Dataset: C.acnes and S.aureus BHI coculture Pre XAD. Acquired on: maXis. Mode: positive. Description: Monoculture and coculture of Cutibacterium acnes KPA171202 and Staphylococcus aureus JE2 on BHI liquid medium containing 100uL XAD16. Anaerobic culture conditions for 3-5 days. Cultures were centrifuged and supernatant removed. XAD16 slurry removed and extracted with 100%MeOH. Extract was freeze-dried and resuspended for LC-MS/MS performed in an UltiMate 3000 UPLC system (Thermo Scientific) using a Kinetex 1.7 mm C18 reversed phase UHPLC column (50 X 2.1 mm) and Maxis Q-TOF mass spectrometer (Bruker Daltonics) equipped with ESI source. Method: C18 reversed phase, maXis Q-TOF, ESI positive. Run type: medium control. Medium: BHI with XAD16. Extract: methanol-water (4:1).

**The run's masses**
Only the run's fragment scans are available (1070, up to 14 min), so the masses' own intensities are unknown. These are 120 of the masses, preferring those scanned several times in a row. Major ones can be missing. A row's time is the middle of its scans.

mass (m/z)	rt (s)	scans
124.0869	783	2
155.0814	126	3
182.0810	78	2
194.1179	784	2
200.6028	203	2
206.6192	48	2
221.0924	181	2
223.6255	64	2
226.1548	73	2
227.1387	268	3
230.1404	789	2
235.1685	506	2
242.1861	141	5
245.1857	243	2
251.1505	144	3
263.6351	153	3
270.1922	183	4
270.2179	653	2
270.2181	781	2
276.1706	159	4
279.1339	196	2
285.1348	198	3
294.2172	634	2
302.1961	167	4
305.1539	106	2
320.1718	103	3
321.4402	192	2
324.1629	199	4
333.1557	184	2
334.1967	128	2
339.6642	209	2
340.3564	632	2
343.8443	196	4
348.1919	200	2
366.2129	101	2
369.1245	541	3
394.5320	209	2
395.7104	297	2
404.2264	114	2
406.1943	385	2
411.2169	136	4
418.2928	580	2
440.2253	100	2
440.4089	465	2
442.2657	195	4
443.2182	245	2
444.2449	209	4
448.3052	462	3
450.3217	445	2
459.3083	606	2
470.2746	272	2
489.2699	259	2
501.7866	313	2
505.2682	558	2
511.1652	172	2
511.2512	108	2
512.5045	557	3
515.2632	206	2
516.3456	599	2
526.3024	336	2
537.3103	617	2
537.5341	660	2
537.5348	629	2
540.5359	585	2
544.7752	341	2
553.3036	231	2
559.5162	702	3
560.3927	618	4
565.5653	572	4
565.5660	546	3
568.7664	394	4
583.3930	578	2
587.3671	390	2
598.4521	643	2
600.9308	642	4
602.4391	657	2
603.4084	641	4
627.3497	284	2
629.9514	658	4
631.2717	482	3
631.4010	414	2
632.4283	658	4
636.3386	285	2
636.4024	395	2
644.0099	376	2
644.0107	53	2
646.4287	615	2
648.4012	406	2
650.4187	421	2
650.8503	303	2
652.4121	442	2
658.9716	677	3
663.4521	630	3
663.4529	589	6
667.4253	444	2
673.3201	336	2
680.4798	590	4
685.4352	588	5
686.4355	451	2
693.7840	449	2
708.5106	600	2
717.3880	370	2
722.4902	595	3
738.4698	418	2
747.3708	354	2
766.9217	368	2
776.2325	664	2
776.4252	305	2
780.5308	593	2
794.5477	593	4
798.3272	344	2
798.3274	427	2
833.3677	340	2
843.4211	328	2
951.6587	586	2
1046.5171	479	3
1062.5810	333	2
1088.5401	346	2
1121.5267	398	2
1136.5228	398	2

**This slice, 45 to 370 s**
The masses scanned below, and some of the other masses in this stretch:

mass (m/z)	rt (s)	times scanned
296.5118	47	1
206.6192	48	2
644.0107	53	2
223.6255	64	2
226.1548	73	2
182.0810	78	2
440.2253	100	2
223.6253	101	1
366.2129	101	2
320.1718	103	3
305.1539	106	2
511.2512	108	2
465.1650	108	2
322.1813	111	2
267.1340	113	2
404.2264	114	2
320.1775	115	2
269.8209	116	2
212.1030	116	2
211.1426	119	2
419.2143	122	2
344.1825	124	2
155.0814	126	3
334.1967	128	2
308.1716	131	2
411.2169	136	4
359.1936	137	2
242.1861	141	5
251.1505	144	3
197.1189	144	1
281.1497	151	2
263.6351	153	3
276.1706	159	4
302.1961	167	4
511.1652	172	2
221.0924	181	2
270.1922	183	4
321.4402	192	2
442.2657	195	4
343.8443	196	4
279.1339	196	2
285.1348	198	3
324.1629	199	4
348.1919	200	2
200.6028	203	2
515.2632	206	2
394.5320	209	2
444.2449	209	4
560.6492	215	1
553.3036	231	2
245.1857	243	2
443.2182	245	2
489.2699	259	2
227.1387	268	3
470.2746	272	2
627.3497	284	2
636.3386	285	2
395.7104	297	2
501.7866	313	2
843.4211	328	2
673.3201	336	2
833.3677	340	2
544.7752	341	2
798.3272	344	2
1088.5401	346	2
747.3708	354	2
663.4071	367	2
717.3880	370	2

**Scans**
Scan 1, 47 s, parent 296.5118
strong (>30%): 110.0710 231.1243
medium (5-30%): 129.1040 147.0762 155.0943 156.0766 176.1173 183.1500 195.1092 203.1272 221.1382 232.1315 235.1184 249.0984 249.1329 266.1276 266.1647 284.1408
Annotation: Unknown.

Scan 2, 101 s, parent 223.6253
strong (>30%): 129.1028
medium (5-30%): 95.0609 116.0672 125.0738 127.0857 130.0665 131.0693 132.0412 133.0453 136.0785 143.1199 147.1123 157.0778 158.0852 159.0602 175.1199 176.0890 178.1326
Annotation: No annotation.

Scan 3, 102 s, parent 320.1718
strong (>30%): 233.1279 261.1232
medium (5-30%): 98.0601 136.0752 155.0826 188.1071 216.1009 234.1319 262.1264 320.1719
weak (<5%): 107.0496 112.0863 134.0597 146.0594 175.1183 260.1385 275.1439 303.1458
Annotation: [M+H]+ of C15H21N5O3; a weak lead is N=C(N)NCCCC1NC(=O)C(Cc2ccc(O)cc2)NC1=O or something close to it.
Peak assignments: m/z 98.0601 C5H8NO+; m/z 107.0496 C7H7O+; m/z 136.0752 C8H10NO+ loss of C7H12N4O2; m/z 155.0826 C7H11N2O2+ loss of C8H11N3O; m/z 188.1071 C12H14NO+ loss of C3H8N4O2; m/z 233.1279 C13H17N2O2+ loss of C2H5N3O; m/z 261.1232 C14H17N2O3+ loss of CH5N3; m/z 303.1458 C15H19N4O3+ loss of NH3; m/z 320.1719 C15H22N5O3+ precursor

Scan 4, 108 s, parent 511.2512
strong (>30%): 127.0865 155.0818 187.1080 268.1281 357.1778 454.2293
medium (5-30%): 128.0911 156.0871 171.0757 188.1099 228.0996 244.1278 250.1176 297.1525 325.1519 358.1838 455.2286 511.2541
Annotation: [M+H]+ of C22H34N6O8; a weak lead is CC(NC(=O)C1CCCN1C(=O)CNC(=O)C1CC(O)CN1C(=O)C1CCCN1C(=O)CN)C(=O)O or something close to it. Class: Polypeptides.
Peak assignments: m/z 127.0865 C6H11N2O+; m/z 155.0818 C7H11N2O2+; m/z 171.0757 C7H11N2O3+; m/z 187.1080 C8H15N2O3+; m/z 250.1176 C12H16N3O3+; m/z 325.1519 C14H21N4O5+ loss of C8H14N2O3; m/z 357.1778 C15H25N4O6+ loss of C7H10N2O2; m/z 454.2293 C20H32N5O7+ loss of C2H3NO; m/z 455.2286 C21H33N3O8+•; m/z 511.2541 C22H35N6O8+ precursor

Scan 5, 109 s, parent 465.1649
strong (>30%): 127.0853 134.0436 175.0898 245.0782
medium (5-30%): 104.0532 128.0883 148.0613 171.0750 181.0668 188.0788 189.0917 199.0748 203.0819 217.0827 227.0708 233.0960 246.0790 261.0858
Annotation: C17H29N4O9S+; most likely C17H28N4O9S as [M+H]+. No structure assigned. Class: Polypeptides.
Ranked candidates for C17H28N4O9S [M+H]+: CSCCC(NC(=O)C(C)N)C(=O)NC(CCC(=O)O)C(=O)NC(CC(=O)O)C(=O)O (in silico): 0.22; other: 0.78
Peak assignments: m/z 104.0532 C4H10NS+; m/z 148.0613 C5H10NO4+; m/z 175.0898 C7H15N2OS+; m/z 181.0668 C8H11N3S+•; m/z 189.0917 C12H13O2+; m/z 203.0819 C11H11N2O2+; m/z 217.0827 C8H13N2O5+; m/z 245.0782 C9H13N2O6+; m/z 261.0858 C5H17N4O6S+

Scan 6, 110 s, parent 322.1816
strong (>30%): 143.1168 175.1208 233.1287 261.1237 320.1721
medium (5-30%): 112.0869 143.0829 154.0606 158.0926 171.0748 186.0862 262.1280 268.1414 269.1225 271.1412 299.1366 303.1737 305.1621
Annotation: Not annotated.

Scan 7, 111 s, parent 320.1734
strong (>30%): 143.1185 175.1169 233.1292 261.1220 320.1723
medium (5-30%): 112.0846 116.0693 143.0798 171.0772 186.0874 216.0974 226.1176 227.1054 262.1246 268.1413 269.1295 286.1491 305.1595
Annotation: Ion formula probably C15H22N5O3+. This scan alone may not settle the call.
Peak assignments: m/z 143.1185 C7H15N2O+ loss of C8H7N3O2; m/z 171.0772 C7H11N2O3+ loss of C8H11N3; m/z 186.0874 C7H12N3O3+ loss of C8H10N2; m/z 226.1176 C10H16N3O3+ loss of C5H6N2; m/z 227.1054 C13H13N3O+•; m/z 233.1292 C13H17N2O2+ loss of C2H5N3O; m/z 268.1413 C11H18N5O3+ loss of C4H4; m/z 320.1723 C15H22N5O3+ precursor

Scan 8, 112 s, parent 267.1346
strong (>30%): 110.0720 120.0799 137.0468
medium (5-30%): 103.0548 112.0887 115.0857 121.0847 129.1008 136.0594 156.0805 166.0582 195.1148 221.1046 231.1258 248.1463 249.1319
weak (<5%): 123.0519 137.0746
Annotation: Formula candidates: C13H19N2O4+ 0.14. By mass alone: 115.0857 C5H11N2O+, 103.0548 C8H7+.

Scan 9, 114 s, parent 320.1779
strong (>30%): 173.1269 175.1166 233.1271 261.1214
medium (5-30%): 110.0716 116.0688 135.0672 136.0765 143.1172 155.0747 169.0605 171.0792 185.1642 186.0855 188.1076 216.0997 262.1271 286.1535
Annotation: By mass alone: 136.0765 C8H10NO+.

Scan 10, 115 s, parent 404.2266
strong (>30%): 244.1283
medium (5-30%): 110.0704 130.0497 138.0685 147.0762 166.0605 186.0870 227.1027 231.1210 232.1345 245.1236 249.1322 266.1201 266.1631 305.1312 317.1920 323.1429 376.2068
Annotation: By mass alone: 147.0762 C5H11N2O3+, 130.0497 C5H8NO3+.

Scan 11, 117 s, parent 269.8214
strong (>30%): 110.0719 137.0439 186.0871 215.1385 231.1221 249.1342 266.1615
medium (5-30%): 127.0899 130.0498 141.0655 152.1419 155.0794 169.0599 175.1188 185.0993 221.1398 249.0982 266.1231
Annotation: No annotation.

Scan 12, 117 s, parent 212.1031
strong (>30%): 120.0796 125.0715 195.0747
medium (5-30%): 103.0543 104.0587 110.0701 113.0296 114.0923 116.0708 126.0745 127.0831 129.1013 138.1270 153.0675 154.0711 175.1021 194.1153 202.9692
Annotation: C9H14N3O3+; most likely C9H13N3O3 as [M+H]+. No structure assigned. Class: Carboxylic acids and derivatives. This scan alone may not settle the call.
Peak assignments: m/z 103.0543 C8H7+ loss of CH7N3O3; m/z 114.0923 C6H12NO+ loss of C3H2N2O2; m/z 116.0708 C5H10NO2+ loss of C4H4N2O; m/z 125.0715 C6H9N2O+ loss of C3H5NO2; m/z 129.1013 C6H13N2O+ loss of C3HNO2

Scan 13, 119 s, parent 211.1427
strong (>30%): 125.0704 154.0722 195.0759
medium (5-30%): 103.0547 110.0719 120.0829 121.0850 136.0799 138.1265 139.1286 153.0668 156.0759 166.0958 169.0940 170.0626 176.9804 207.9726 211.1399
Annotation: [M+H]+ of C11H18N2O2; a weak lead is Cyclo(proline-leucine), CC(C)CC1NC(=O)C2CCCN2C1=O or something close to it. Class: Carboxylic acids and derivatives.
Peak assignments: m/z 103.0547 C8H7+; m/z 125.0704 C6H9N2O+ loss of C5H10O; m/z 153.0668 C7H9N2O2+ loss of C4H10

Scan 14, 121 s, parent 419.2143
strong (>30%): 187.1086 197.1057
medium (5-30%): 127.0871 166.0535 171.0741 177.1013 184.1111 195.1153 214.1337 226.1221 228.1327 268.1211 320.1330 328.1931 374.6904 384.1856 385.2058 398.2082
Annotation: By mass alone: 127.0871 C6H11N2O+.

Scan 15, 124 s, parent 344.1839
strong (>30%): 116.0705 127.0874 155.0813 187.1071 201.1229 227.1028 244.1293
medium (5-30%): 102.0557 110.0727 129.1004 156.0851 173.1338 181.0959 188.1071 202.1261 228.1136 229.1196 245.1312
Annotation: Ion formula probably C15H26N3O6+.
Peak assignments: m/z 102.0557 C4H8NO2+; m/z 116.0705 C5H10NO2+; m/z 127.0874 C6H11N2O+; m/z 155.0813 C7H11N2O2+ loss of C8H15NO4; m/z 187.1071 C8H15N2O3+ loss of C7H11NO3; m/z 188.1071 C12H14NO+; m/z 201.1229 C9H17N2O3+ loss of C6H9NO3; m/z 227.1028 C10H15N2O4+ loss of C5H11NO2; m/z 228.1136 C13H14N3O+; m/z 229.1196 C10H17N2O4+ loss of C5H9NO2; m/z 244.1293 C10H18N3O4+ loss of C5H8O2

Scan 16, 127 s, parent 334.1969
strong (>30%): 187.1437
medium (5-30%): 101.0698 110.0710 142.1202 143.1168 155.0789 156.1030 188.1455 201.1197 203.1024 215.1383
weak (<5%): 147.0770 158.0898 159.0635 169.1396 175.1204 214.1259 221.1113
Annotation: C14H28N3O6+; most likely C14H27N3O6 as [M+H]+. No structure assigned. Class: Polypeptides. This scan alone may not settle the call.
Ranked candidates for C14H27N3O6 [M+H]+: Leu-Thr-Thr, CC(C)CC(N)C(=O)NC(C(=O)NC(C(=O)O)C(C)O)C(C)O: 0.09; Ile-Thr-Thr, CCC(C)C(N)C(=O)NC(C(=O)NC(C(=O)O)C(C)O)C(C)O: 0.03; Thr-Ile-Thr, CCC(C)C(NC(=O)C(N)C(C)O)C(=O)NC(C(=O)O)C(C)O: 0.03; other: 0.85
Peak assignments: m/z 110.0710 C5H8N3+; m/z 147.0770 C5H11N2O3+ loss of C9H17NO3; m/z 156.1030 C8H14NO2+ loss of C6H14N2O4; m/z 187.1437 C9H19N2O2+ loss of C5H9NO4; m/z 203.1024 C8H15N2O4+ loss of C6H13NO2; m/z 215.1383 C10H19N2O3+ loss of C4H9NO3

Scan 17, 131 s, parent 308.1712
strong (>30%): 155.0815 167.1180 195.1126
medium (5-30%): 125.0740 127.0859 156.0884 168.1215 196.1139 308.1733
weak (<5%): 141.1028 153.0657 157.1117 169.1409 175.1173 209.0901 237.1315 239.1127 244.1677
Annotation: Unassigned.

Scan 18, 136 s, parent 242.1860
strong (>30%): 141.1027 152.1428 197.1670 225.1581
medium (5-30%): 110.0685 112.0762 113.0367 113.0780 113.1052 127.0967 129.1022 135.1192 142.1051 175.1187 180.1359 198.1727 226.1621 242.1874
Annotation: Ion formula probably C12H24N3O2+. This scan alone may not settle the call.

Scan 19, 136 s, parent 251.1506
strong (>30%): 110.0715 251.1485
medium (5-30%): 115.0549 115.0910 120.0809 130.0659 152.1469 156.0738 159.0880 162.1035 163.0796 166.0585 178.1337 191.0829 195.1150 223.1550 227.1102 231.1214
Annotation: Ion formula probably C12H19N4O2+.
Ranked candidates: Histidinyl-Isoleucine, CCC(C)C(NC(=O)C(N)Cc1c[nH]cn1)C(=O)O as [M+H-H2O]+: 0.19; Histidinyl-Leucine, CC(C)CC(NC(=O)C(N)Cc1c[nH]cn1)C(=O)O as [M+H-H2O]+: 0.11; Cyclo(histidyl-leucyl), CC(C)CC1NC(=O)C(Cc2cnc[nH]2)NC1=O as [M+H]+: 0.03; other: 0.67
Peak assignments: m/z 110.0715 C5H8N3+ loss of C7H11NO2; m/z 115.0549 C9H7+ loss of C3H12N4O2; m/z 120.0809 C8H10N+ loss of C4H9N3O2; m/z 130.0659 C9H8N+ loss of C3H11N3O2; m/z 159.0880 C5H11N4O2+ loss of C7H8; m/z 162.1035 C9H12N3+ loss of C3H7NO2; m/z 178.1337 C10H16N3+ loss of C2H3NO2; m/z 223.1550 C11H19N4O+ loss of CO

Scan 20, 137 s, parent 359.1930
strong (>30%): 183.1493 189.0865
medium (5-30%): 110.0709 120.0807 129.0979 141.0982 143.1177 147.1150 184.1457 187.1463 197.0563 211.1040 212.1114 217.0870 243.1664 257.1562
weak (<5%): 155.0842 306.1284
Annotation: Ion formula probably C18H28N2NaO4+. This scan alone may not settle the call.
Peak assignments: m/z 120.0807 C8H10N+; m/z 143.1177 C7H15N2O+; m/z 183.1493 C10H19N2O+ loss of C8H9NaO3; m/z 189.0865 C7H13N2O4+ loss of C11H15Na; m/z 211.1040 C8H16N2NaO3+ loss of C10H12O; m/z 217.0870 C13H13O3+; m/z 243.1664 C10H24N2NaO3+ loss of C8H4O

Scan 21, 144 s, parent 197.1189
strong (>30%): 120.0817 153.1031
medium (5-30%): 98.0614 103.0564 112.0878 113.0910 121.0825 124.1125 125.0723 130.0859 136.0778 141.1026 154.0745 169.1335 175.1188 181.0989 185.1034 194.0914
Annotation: By mass alone: 120.0817 C8H10N+.

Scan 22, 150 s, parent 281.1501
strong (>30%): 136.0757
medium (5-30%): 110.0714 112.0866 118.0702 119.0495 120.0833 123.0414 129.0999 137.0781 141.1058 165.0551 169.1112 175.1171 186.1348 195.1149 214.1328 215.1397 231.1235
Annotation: C14H21N2O4+; most likely C14H20N2O4 as [M+H]+. No structure assigned. This scan alone may not settle the call.
Ranked candidates for C14H20N2O4 [M+H]+: Tyrosyl-Valine, CC(C)C(NC(=O)C(N)Cc1ccc(O)cc1)C(=O)O: 0.06; CCCC(N)C(=O)NC(Cc1ccc(O)cc1)C(=O)O: 0.05; CCCC(NC(=O)C(N)Cc1ccc(O)cc1)C(=O)O (in silico): 0.03; other: 0.86
Peak assignments: m/z 119.0495 C8H7O+ loss of C6H14N2O3; m/z 136.0757 C8H10NO+ loss of C6H11NO3; m/z 165.0551 C9H9O3+ loss of C5H12N2O; m/z 215.1397 C10H19N2O3+ loss of C4H2O

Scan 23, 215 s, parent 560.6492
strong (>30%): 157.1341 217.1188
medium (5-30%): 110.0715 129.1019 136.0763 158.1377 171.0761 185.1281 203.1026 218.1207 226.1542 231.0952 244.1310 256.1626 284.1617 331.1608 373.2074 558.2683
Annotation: By mass alone: 171.0761 C7H11N2O3+, 157.1341 C8H17N2O+, 136.0763 C8H10NO+.

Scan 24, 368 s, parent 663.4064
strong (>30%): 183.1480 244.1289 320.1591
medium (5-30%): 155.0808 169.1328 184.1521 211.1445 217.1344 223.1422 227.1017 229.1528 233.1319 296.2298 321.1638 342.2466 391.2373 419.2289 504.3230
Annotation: C33H55N6O8+; most likely C33H54N6O8 as [M+H]+. No structure assigned. Class: Polypeptides. This scan alone may not settle the call.
Peak assignments: m/z 155.0808 C7H11N2O2+; m/z 169.1328 C9H17N2O+; m/z 211.1445 C11H19N2O2+; m/z 217.1344 C13H17N2O+; m/z 227.1017 C10H15N2O4+; m/z 233.1319 C18H17+; m/z 244.1289 C10H18N3O4+; m/z 296.2298 C11H30N5O4+; m/z 391.2373 C22H33NO5+•; m/z 419.2289 C21H31N4O5+; m/z 504.3230 C31H42N3O3+

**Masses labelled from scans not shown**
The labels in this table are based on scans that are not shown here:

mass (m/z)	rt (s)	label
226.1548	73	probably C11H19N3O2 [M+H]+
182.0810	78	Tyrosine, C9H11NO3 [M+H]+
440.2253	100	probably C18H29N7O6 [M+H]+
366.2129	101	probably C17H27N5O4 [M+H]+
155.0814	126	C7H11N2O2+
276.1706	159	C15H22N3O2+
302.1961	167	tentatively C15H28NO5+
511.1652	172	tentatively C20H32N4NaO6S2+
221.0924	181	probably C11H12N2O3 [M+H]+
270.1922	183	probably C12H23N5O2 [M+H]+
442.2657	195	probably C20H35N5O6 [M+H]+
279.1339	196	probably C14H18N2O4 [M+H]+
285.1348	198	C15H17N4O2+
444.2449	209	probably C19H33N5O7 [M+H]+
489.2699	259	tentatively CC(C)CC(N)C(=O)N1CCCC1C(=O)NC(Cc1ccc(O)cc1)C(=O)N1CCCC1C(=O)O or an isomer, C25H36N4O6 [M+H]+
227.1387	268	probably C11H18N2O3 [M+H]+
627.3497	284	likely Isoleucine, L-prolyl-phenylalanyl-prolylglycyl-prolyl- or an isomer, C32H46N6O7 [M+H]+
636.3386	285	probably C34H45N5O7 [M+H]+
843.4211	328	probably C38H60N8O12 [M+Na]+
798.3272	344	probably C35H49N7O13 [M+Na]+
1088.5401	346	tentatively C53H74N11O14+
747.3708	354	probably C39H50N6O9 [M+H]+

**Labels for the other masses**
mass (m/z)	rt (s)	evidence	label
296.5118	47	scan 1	unknown
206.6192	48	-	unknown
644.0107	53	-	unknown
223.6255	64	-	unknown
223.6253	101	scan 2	unknown
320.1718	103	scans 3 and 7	tentatively N=C(N)NCCCC1NC(=O)C(Cc2ccc(O)cc2)NC1=O or an isomer, C15H21N5O3 [M+H]+
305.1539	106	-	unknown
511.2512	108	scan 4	tentatively CC(NC(=O)C1CCCN1C(=O)CNC(=O)C1CC(O)CN1C(=O)C1CCCN1C(=O)CN)C(=O)O or an isomer, C22H34N6O8 [M+H]+
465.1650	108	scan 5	probably C17H28N4O9S [M+H]+
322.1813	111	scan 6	unknown
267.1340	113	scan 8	unknown
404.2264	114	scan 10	unknown
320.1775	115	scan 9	unknown
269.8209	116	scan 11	unknown
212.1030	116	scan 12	probably C9H13N3O3 [M+H]+
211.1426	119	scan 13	tentatively Cyclo(proline-leucine) or an isomer, C11H18N2O2 [M+H]+
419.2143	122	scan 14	unknown
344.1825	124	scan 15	tentatively C15H26N3O6+
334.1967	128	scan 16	probably C14H27N3O6 [M+H]+
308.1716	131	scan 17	unknown
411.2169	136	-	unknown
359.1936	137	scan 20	tentatively C18H28N2NaO4+
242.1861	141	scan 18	tentatively C12H24N3O2+
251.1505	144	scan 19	tentatively C12H19N4O2+
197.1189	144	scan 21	unknown
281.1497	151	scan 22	probably C14H20N2O4 [M+H]+
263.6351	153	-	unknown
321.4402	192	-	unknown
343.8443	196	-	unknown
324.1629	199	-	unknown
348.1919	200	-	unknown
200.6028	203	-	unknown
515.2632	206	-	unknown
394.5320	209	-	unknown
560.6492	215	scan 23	unknown
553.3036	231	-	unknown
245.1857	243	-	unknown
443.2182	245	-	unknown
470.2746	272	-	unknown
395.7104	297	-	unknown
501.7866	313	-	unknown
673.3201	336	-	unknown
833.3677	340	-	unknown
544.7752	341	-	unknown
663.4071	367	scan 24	probably C33H54N6O8 [M+H]+
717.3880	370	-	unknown